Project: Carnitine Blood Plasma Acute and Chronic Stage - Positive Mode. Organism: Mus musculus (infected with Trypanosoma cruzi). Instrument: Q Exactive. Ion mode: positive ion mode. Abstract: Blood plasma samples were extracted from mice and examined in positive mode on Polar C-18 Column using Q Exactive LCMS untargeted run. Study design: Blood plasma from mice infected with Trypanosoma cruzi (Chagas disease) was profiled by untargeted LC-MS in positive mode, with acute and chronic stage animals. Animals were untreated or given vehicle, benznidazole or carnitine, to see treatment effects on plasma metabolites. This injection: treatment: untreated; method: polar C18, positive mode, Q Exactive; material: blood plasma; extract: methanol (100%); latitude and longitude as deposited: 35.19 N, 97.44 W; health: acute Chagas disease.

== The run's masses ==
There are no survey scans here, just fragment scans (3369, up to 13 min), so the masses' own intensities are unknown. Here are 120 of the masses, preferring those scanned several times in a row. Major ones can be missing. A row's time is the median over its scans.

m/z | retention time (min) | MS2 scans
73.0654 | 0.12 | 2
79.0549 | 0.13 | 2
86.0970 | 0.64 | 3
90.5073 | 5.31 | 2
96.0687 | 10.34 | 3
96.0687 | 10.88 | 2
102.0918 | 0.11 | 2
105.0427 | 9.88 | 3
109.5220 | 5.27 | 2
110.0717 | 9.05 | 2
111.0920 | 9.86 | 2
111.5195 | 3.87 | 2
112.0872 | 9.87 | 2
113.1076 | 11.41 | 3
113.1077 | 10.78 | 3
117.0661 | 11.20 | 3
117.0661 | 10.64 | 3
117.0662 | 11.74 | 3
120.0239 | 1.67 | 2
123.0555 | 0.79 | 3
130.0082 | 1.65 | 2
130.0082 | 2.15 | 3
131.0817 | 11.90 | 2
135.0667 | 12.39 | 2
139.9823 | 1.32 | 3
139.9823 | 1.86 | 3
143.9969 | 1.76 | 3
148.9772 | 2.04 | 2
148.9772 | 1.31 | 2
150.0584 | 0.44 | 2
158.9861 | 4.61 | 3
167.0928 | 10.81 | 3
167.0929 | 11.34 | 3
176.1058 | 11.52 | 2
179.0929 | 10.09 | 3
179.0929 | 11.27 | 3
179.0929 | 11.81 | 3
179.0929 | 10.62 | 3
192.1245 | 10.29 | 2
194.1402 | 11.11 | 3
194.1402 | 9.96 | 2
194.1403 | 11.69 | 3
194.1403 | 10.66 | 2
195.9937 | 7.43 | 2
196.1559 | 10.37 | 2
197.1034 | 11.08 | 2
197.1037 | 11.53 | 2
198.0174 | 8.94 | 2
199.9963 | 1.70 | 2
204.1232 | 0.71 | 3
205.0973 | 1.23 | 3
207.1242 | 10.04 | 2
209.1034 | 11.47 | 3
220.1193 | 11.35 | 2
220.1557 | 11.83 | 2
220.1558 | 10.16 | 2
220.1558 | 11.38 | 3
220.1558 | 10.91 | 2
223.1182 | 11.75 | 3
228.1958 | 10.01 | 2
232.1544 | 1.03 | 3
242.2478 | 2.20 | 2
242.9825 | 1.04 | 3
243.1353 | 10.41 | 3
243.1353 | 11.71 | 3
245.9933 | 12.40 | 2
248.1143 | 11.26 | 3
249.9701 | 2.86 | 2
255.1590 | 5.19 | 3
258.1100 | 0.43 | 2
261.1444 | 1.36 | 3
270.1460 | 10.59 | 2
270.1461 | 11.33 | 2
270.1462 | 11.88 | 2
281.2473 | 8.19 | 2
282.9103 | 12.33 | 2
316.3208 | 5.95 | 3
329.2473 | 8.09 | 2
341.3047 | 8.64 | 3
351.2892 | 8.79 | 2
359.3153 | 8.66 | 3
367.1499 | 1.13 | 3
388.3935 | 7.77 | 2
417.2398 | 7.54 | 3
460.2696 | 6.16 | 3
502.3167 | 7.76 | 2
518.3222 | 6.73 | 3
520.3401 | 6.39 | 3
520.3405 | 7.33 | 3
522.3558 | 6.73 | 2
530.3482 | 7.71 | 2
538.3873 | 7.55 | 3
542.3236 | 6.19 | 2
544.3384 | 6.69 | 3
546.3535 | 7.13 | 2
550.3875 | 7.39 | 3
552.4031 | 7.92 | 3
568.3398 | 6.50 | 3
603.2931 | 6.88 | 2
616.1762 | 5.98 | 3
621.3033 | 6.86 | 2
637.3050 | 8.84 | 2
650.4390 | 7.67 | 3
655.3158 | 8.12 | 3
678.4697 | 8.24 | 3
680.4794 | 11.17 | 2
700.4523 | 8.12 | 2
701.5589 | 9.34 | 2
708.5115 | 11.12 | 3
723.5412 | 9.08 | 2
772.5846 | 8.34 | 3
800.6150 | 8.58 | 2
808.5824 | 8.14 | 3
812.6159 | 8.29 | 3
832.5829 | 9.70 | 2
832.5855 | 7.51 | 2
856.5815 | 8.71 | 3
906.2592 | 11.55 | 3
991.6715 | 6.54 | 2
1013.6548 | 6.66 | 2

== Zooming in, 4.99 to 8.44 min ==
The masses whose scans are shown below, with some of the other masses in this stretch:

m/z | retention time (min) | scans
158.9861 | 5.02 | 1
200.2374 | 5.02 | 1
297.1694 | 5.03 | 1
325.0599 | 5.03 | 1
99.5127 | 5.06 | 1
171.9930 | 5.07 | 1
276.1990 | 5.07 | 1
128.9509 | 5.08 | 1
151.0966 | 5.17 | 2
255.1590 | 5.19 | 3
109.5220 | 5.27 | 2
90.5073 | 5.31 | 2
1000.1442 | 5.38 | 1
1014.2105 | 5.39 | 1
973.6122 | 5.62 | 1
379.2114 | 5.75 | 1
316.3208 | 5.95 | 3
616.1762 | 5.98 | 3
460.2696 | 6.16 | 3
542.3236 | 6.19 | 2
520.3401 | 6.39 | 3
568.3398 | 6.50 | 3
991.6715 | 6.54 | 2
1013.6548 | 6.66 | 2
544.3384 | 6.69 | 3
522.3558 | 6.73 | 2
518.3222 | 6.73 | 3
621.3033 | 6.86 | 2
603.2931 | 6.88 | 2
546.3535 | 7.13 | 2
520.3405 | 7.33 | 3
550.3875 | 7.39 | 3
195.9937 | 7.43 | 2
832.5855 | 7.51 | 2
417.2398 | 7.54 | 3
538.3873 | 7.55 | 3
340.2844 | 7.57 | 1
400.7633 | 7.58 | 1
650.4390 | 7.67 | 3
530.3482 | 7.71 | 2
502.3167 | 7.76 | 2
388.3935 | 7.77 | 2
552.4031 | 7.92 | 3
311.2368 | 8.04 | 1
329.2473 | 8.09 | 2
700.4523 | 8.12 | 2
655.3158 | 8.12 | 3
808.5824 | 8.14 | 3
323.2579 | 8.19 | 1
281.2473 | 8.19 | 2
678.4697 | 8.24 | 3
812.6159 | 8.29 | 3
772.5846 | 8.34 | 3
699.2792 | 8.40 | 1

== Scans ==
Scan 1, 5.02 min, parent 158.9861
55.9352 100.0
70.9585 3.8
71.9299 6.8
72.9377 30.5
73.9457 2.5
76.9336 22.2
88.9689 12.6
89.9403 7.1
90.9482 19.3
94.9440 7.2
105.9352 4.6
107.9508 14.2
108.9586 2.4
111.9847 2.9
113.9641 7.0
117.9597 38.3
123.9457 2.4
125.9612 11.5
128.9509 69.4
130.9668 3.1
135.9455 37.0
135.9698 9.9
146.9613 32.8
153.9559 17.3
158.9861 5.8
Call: Reads as inorganic or metal-containing ion. Estimated probability 0.80.

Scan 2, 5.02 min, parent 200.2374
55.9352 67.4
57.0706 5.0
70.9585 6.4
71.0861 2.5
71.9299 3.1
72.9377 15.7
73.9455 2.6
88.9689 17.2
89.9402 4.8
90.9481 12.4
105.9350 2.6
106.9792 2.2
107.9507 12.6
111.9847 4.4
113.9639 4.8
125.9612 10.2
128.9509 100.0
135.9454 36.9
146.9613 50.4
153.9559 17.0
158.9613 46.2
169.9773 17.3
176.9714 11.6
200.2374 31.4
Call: Ion formula probably C13H30N+. The call may need more than this one scan. Some main peaks are unassigned, so the spectrum may be mixed.

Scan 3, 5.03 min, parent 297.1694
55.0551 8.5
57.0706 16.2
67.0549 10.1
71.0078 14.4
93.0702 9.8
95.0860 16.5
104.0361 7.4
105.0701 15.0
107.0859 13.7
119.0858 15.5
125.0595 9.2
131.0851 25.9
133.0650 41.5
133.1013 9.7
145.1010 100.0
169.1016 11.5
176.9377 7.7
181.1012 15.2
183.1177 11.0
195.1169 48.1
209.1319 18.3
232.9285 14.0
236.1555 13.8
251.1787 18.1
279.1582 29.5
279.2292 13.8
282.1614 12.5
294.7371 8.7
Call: Ion formula probably C16H25O5+. Estimated probability 0.85.
Annotated peaks:
  195.1169 C15H15+
  183.1177 C14H15+
  181.1012 C14H13+
  169.1016 C13H13+
  145.1010 C11H13+ (C5H12O5 lost)
  133.1013 C10H13+ (C6H12O5 lost)
  133.0650 C9H9O+ (C7H16O4 lost)
  131.0851 C10H11+ (C6H14O5 lost)
  125.0595 C7H9O2+ (C9H16O3 lost)
  119.0858 C9H11+ (C7H14O5 lost)
  107.0859 C8H11+ (C8H14O5 lost)
  105.0701 C8H9+ (C8H16O5 lost)
  95.0860 C7H11+
  93.0702 C7H9+
  67.0549 C5H7+
  57.0706 C4H9+
  55.0551 C4H7+

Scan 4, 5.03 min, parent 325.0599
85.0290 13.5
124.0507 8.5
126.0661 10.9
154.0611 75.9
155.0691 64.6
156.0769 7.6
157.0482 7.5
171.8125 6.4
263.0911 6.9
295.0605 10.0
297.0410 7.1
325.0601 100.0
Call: Candidate ion formulas, none certain: C12H13N4O5S+ 0.63. The first would be C12H12N4O5S as [M+H]+. If C12H13N4O5S+: fragment formulas: 156.0769 C6H10N3O2+, 154.0611 C6H8N3O2+, 126.0661 C5H8N3O+, 124.0507 C5H6N3O+, 85.0290 C4H5O2+. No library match.

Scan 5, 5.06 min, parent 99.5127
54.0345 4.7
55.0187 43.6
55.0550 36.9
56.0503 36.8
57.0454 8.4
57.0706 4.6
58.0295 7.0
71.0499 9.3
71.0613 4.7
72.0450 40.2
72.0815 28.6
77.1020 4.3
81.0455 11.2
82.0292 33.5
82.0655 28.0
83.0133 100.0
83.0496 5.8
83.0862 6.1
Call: No formula scored well. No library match.

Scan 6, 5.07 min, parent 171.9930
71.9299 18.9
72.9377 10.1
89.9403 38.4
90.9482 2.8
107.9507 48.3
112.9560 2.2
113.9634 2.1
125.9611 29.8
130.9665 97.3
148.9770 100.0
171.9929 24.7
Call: Reads as inorganic or metal-containing ion. Estimated probability 0.80.

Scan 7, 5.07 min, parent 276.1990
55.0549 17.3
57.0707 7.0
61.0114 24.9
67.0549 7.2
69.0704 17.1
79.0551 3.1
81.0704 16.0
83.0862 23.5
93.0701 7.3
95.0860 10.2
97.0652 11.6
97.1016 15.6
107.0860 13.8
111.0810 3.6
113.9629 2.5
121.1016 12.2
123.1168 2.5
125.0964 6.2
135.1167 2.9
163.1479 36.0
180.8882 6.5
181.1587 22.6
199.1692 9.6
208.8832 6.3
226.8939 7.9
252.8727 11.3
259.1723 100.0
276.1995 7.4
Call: Mass differences fit NH3 to 259.1723. Candidate ion formulas, none certain: C14H30NO2S+ 0.86. The first would be C14H29NO2S as [M+H]+. If C14H30NO2S+: assigned ions: 259.1723 C14H27O2S+, 199.1692 C12H23O2+, 181.1587 C12H21O+, 163.1479 C12H19+, 125.0964 C8H13O+, 121.1016 C9H13+, 107.0860 C8H11+, 97.1016 C7H13+, 97.0652 C6H9O+, 95.0860 C7H11+, 93.0701 C7H9+, 83.0862 C6H11+, 81.0704 C6H9+, 69.0704 C5H9+, 67.0549 C5H7+, 61.0114 C2H5S+, 57.0707 C4H9+, 55.0549 C4H7+. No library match.

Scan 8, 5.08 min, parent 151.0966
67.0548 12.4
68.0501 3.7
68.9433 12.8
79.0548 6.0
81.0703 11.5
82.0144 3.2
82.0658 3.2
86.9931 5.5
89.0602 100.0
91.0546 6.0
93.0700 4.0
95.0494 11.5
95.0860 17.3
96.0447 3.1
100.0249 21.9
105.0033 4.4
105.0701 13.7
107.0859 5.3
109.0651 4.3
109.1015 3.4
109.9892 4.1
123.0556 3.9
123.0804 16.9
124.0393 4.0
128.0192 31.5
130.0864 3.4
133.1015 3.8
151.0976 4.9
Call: Likely Triethylene glycol, OCCOCCOCCO (C6H14O4, [M+H]+).

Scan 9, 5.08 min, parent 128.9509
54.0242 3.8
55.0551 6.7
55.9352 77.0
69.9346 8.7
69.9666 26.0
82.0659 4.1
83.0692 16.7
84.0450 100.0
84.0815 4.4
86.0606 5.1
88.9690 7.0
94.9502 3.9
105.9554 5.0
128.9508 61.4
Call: Reads as inorganic or metal-containing ion. Estimated probability 0.80.

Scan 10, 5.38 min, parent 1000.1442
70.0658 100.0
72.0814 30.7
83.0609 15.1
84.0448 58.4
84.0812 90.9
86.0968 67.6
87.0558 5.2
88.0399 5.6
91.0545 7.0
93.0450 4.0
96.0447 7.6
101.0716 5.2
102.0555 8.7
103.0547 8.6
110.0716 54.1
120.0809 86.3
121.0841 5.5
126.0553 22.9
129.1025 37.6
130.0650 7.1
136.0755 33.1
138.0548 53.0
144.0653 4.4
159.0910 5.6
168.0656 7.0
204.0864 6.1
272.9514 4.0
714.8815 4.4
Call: By mass alone: 130.0650 C9H8N+, 129.1025 C6H13N2O+, 126.0553 C6H8NO2+, 120.0809 C8H10N+, 110.0716 C5H8N3+, 103.0547 C8H7+, 102.0555 C4H8NO2+, 101.0716 C4H9N2O+, 96.0447 C5H6NO+, 91.0545 C7H7+, 88.0399 C3H6NO2+, 87.0558 C3H7N2O+, 86.0968 C5H12N+, 84.0812 C5H10N+, 84.0448 C4H6NO+, 83.0609 C4H7N2+, 72.0814 C4H10N+, 70.0658 C4H8N+. No formula scored well. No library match.

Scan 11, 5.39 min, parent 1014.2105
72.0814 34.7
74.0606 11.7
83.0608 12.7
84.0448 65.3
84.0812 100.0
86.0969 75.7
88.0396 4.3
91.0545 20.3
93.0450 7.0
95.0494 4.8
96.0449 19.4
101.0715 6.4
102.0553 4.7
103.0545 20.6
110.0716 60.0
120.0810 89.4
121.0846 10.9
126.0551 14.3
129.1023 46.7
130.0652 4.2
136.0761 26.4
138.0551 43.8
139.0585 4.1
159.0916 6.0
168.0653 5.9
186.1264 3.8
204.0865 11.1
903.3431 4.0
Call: By mass alone: 159.0916 C10H11N2+, 136.0761 C8H10NO+, 120.0810 C8H10N+, 110.0716 C5H8N3+, 103.0545 C8H7+, 101.0715 C4H9N2O+, 96.0449 C5H6NO+, 93.0450 C5H5N2+, 91.0545 C7H7+, 86.0969 C5H12N+, 84.0812 C5H10N+, 84.0448 C4H6NO+, 83.0608 C4H7N2+, 74.0606 C3H8NO+, 72.0814 C4H10N+. No formula scored well. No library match.

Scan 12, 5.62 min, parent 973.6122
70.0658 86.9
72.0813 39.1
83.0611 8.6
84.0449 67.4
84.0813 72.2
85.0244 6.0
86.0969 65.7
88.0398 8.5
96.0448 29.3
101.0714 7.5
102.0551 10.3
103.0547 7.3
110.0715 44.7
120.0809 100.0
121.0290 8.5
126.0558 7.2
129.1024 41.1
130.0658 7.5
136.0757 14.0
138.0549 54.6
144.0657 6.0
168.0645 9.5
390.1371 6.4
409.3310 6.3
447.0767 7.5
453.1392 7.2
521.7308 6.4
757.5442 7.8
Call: By mass alone: 144.0657 C6H10NO3+, 130.0658 C9H8N+, 129.1024 C6H13N2O+, 126.0558 C6H8NO2+, 120.0809 C8H10N+, 110.0715 C5H8N3+, 103.0547 C8H7+, 102.0551 C4H8NO2+, 101.0714 C4H9N2O+, 96.0448 C5H6NO+, 88.0398 C3H6NO2+, 86.0969 C5H12N+, 84.0813 C5H10N+, 84.0449 C4H6NO+, 83.0611 C4H7N2+, 72.0813 C4H10N+, 70.0658 C4H8N+. No formula scored well. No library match.

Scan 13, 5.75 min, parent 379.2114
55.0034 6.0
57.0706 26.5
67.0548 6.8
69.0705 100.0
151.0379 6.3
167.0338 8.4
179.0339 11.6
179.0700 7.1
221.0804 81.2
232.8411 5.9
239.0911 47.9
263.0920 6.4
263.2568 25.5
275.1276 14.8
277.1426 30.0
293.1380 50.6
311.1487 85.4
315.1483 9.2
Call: Mass differences fit C5H8 to 311.1487. By mass alone: 69.0705 C5H9+, 67.0548 C5H7+, 57.0706 C4H9+. No formula scored well. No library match.

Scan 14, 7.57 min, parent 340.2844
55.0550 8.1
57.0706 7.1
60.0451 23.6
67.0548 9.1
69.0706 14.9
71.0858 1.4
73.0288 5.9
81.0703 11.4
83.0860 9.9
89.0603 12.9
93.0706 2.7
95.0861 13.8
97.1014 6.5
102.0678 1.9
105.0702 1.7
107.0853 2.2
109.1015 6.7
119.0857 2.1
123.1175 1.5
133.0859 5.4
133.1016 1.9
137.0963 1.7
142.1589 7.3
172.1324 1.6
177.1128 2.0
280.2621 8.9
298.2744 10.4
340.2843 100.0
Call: The ion is C20H38NO3+. Estimated probability 0.99.
Annotated peaks:
  340.2843 precursor
  298.2744 C18H36NO2+ (C2H2O lost)
  142.1589 C9H20N+ (C11H18O3 lost)
  137.0963 C9H13O+
  133.1016 C10H13+
  123.1175 C9H15+
  119.0857 C9H11+
  109.1015 C8H13+
  107.0853 C8H11+
  105.0702 C8H9+
  97.1014 C7H13+
  95.0861 C7H11+
  93.0706 C7H9+
  83.0860 C6H11+
  81.0703 C6H9+
  73.0288 C3H5O2+
  71.0858 C5H11+
  69.0706 C5H9+
  67.0548 C5H7+
  60.0451 C2H6NO+
  57.0706 C4H9+
  55.0550 C4H7+

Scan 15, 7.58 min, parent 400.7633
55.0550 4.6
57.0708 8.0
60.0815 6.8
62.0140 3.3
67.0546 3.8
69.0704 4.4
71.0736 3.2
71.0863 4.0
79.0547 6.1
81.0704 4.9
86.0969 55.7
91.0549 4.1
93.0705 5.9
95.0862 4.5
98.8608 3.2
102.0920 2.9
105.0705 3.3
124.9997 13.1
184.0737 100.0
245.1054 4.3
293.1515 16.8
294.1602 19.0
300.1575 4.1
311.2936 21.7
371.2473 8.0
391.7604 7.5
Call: By mass alone: 93.0705 C7H9+, 86.0969 C5H12N+, 79.0547 C6H7+, 60.0815 C3H10N+, 57.0708 C4H9+. No formula scored well. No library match.

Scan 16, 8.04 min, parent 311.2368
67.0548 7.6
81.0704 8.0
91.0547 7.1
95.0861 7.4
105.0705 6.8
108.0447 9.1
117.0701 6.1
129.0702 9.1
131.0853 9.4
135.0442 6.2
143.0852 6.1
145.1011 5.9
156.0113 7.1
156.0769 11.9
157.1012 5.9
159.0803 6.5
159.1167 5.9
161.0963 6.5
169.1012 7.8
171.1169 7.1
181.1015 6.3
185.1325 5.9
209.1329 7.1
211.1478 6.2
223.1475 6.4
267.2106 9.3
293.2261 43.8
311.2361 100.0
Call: The ion is C22H31O+. Estimated probability 0.99.
Annotated peaks:
  311.2361 precursor
  293.2261 C22H29+ (H2O lost)
  267.2106 C20H27+ (C2H4O lost)
  211.1478 C16H19+ (C6H12O lost)
  209.1329 C16H17+ (C6H14O lost)
  185.1325 C14H17+ (C8H14O lost)
  181.1015 C14H13+ (C8H18O lost)
  171.1169 C13H15+ (C9H16O lost)
  169.1012 C13H13+ (C9H18O lost)
  161.0963 C11H13O+ (C11H18 lost)
  159.1167 C12H15+ (C10H16O lost)
  159.0803 C11H11O+ (C11H20 lost)
  157.1012 C12H13+ (C10H18O lost)
  145.1011 C11H13+ (C11H18O lost)
  143.0852 C11H11+ (C11H20O lost)
  131.0853 C10H11+ (C12H20O lost)
  129.0702 C10H9+ (C12H22O lost)
  117.0701 C9H9+ (C13H22O lost)
  105.0705 C8H9+
  95.0861 C7H11+
  91.0547 C7H7+
  81.0704 C6H9+
  67.0548 C5H7+

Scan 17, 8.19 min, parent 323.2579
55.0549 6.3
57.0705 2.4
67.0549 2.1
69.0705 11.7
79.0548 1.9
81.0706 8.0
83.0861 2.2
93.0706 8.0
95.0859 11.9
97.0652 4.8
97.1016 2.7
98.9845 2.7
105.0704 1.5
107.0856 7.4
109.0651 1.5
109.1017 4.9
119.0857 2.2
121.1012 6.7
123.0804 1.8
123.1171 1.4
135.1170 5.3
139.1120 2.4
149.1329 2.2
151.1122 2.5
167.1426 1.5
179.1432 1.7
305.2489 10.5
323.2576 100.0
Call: The ion is C20H35O3+. Estimated probability 1.00. Class: Hydroxy acids and derivatives.
Annotated peaks:
  323.2576 precursor
  305.2489 C20H33O2+ (H2O lost)
  179.1432 C12H19O+ (C8H16O2 lost)
  167.1426 C11H19O+ (C9H16O2 lost)
  151.1122 C10H15O+ (C10H20O2 lost)
  149.1329 C11H17+ (C9H18O3 lost)
  139.1120 C9H15O+ (C11H20O2 lost)
  135.1170 C10H15+ (C10H20O3 lost)
  123.1171 C9H15+
  123.0804 C8H11O+
  121.1012 C9H13+
  119.0857 C9H11+
  109.1017 C8H13+
  109.0651 C7H9O+
  107.0856 C8H11+
  105.0704 C8H9+
  97.1016 C7H13+
  97.0652 C6H9O+
  95.0859 C7H11+
  93.0706 C7H9+
  83.0861 C6H11+
  81.0706 C6H9+
  79.0548 C6H7+
  69.0705 C5H9+
  67.0549 C5H7+
  57.0705 C4H9+
  55.0549 C4H7+

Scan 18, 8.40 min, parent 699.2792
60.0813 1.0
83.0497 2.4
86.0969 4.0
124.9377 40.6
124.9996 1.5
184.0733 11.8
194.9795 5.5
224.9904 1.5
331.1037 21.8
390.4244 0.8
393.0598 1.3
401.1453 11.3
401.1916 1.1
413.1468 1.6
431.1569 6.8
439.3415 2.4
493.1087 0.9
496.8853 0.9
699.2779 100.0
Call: By mass alone: 86.0969 C5H12N+, 83.0497 C5H7O+. No formula scored well. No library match.

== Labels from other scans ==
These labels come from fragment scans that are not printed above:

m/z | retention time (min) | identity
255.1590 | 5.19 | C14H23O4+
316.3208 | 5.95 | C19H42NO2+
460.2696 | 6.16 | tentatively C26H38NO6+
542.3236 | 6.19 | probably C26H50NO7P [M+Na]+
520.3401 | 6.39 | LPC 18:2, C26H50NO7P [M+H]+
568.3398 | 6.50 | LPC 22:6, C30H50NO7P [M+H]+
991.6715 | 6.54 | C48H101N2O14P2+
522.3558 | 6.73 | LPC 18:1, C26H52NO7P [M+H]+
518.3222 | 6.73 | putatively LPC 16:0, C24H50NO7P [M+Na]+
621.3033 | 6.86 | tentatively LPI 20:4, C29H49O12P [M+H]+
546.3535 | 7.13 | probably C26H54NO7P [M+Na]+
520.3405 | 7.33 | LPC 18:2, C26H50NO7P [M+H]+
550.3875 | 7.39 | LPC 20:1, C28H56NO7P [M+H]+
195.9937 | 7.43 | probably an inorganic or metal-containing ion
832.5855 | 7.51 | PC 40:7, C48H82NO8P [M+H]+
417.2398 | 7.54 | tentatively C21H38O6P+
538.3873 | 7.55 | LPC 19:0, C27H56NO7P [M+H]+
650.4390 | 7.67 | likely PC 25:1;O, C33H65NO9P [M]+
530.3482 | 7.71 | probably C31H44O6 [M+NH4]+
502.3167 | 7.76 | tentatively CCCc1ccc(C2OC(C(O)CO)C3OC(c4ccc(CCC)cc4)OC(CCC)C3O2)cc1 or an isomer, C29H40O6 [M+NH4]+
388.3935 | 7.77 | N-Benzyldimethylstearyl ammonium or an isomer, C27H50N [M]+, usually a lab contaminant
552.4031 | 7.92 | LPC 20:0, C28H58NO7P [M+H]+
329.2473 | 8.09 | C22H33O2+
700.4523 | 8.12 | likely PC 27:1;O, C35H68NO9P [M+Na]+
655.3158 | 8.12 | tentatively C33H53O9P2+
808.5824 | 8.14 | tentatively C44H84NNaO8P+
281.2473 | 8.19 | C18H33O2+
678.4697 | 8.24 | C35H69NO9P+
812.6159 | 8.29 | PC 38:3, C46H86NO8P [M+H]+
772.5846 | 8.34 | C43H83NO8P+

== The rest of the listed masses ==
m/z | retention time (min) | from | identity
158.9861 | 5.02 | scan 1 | probably an inorganic or metal-containing ion
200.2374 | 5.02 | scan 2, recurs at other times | tentatively C13H30N+ (the spectrum may be mixed) (perhaps background, or a peak's tail)
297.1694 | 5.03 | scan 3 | tentatively C16H25O5+
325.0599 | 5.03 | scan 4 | not assigned
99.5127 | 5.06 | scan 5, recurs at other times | not assigned (perhaps background, or a peak's tail)
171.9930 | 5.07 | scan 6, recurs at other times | probably an inorganic or metal-containing ion (perhaps background, or a peak's tail)
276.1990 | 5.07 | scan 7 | not assigned
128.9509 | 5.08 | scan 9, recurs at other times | probably an inorganic or metal-containing ion (perhaps background, or a peak's tail)
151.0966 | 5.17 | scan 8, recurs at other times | likely Triethylene glycol, C6H14O4 [M+H]+, usually a lab contaminant (perhaps background, or a peak's tail)
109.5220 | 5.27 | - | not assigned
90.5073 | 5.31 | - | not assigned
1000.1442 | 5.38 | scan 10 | not assigned
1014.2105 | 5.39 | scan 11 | not assigned
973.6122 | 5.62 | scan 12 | not assigned
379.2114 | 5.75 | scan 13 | not assigned
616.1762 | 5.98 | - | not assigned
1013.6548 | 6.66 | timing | probably [2M+Na]+ of the molecule that gives 518.3222 (putatively LPC 16:0)
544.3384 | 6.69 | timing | probably [M+Na]+ of the molecule that gives 522.3558 (LPC 18:1)
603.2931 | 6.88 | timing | probably [M+H-H2O]+ of the molecule that gives 621.3033 (tentatively LPI 20:4)
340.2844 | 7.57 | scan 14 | C20H38NO3+
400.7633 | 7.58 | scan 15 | not assigned
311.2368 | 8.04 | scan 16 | C22H31O+
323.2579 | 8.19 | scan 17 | C20H35O3+
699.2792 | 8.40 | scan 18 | not assigned

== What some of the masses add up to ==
- At 6.73 min, 2 masses probably come from one molecule, LPC 18:1 (C26H52NO7P): 522.3558 [M+H]+ and 544.3384 [M+Na]+.
- At 6.73 min, 2 masses probably come from one molecule, putatively LPC 16:0 (C24H50NO7P): 518.3222 [M+Na]+ and 1013.6548 [2M+Na]+.
- At 6.86 min, 2 masses probably come from one molecule, tentatively LPI 20:4 (C29H49O12P): 621.3033 [M+H]+ and 603.2931 [M+H-H2O]+.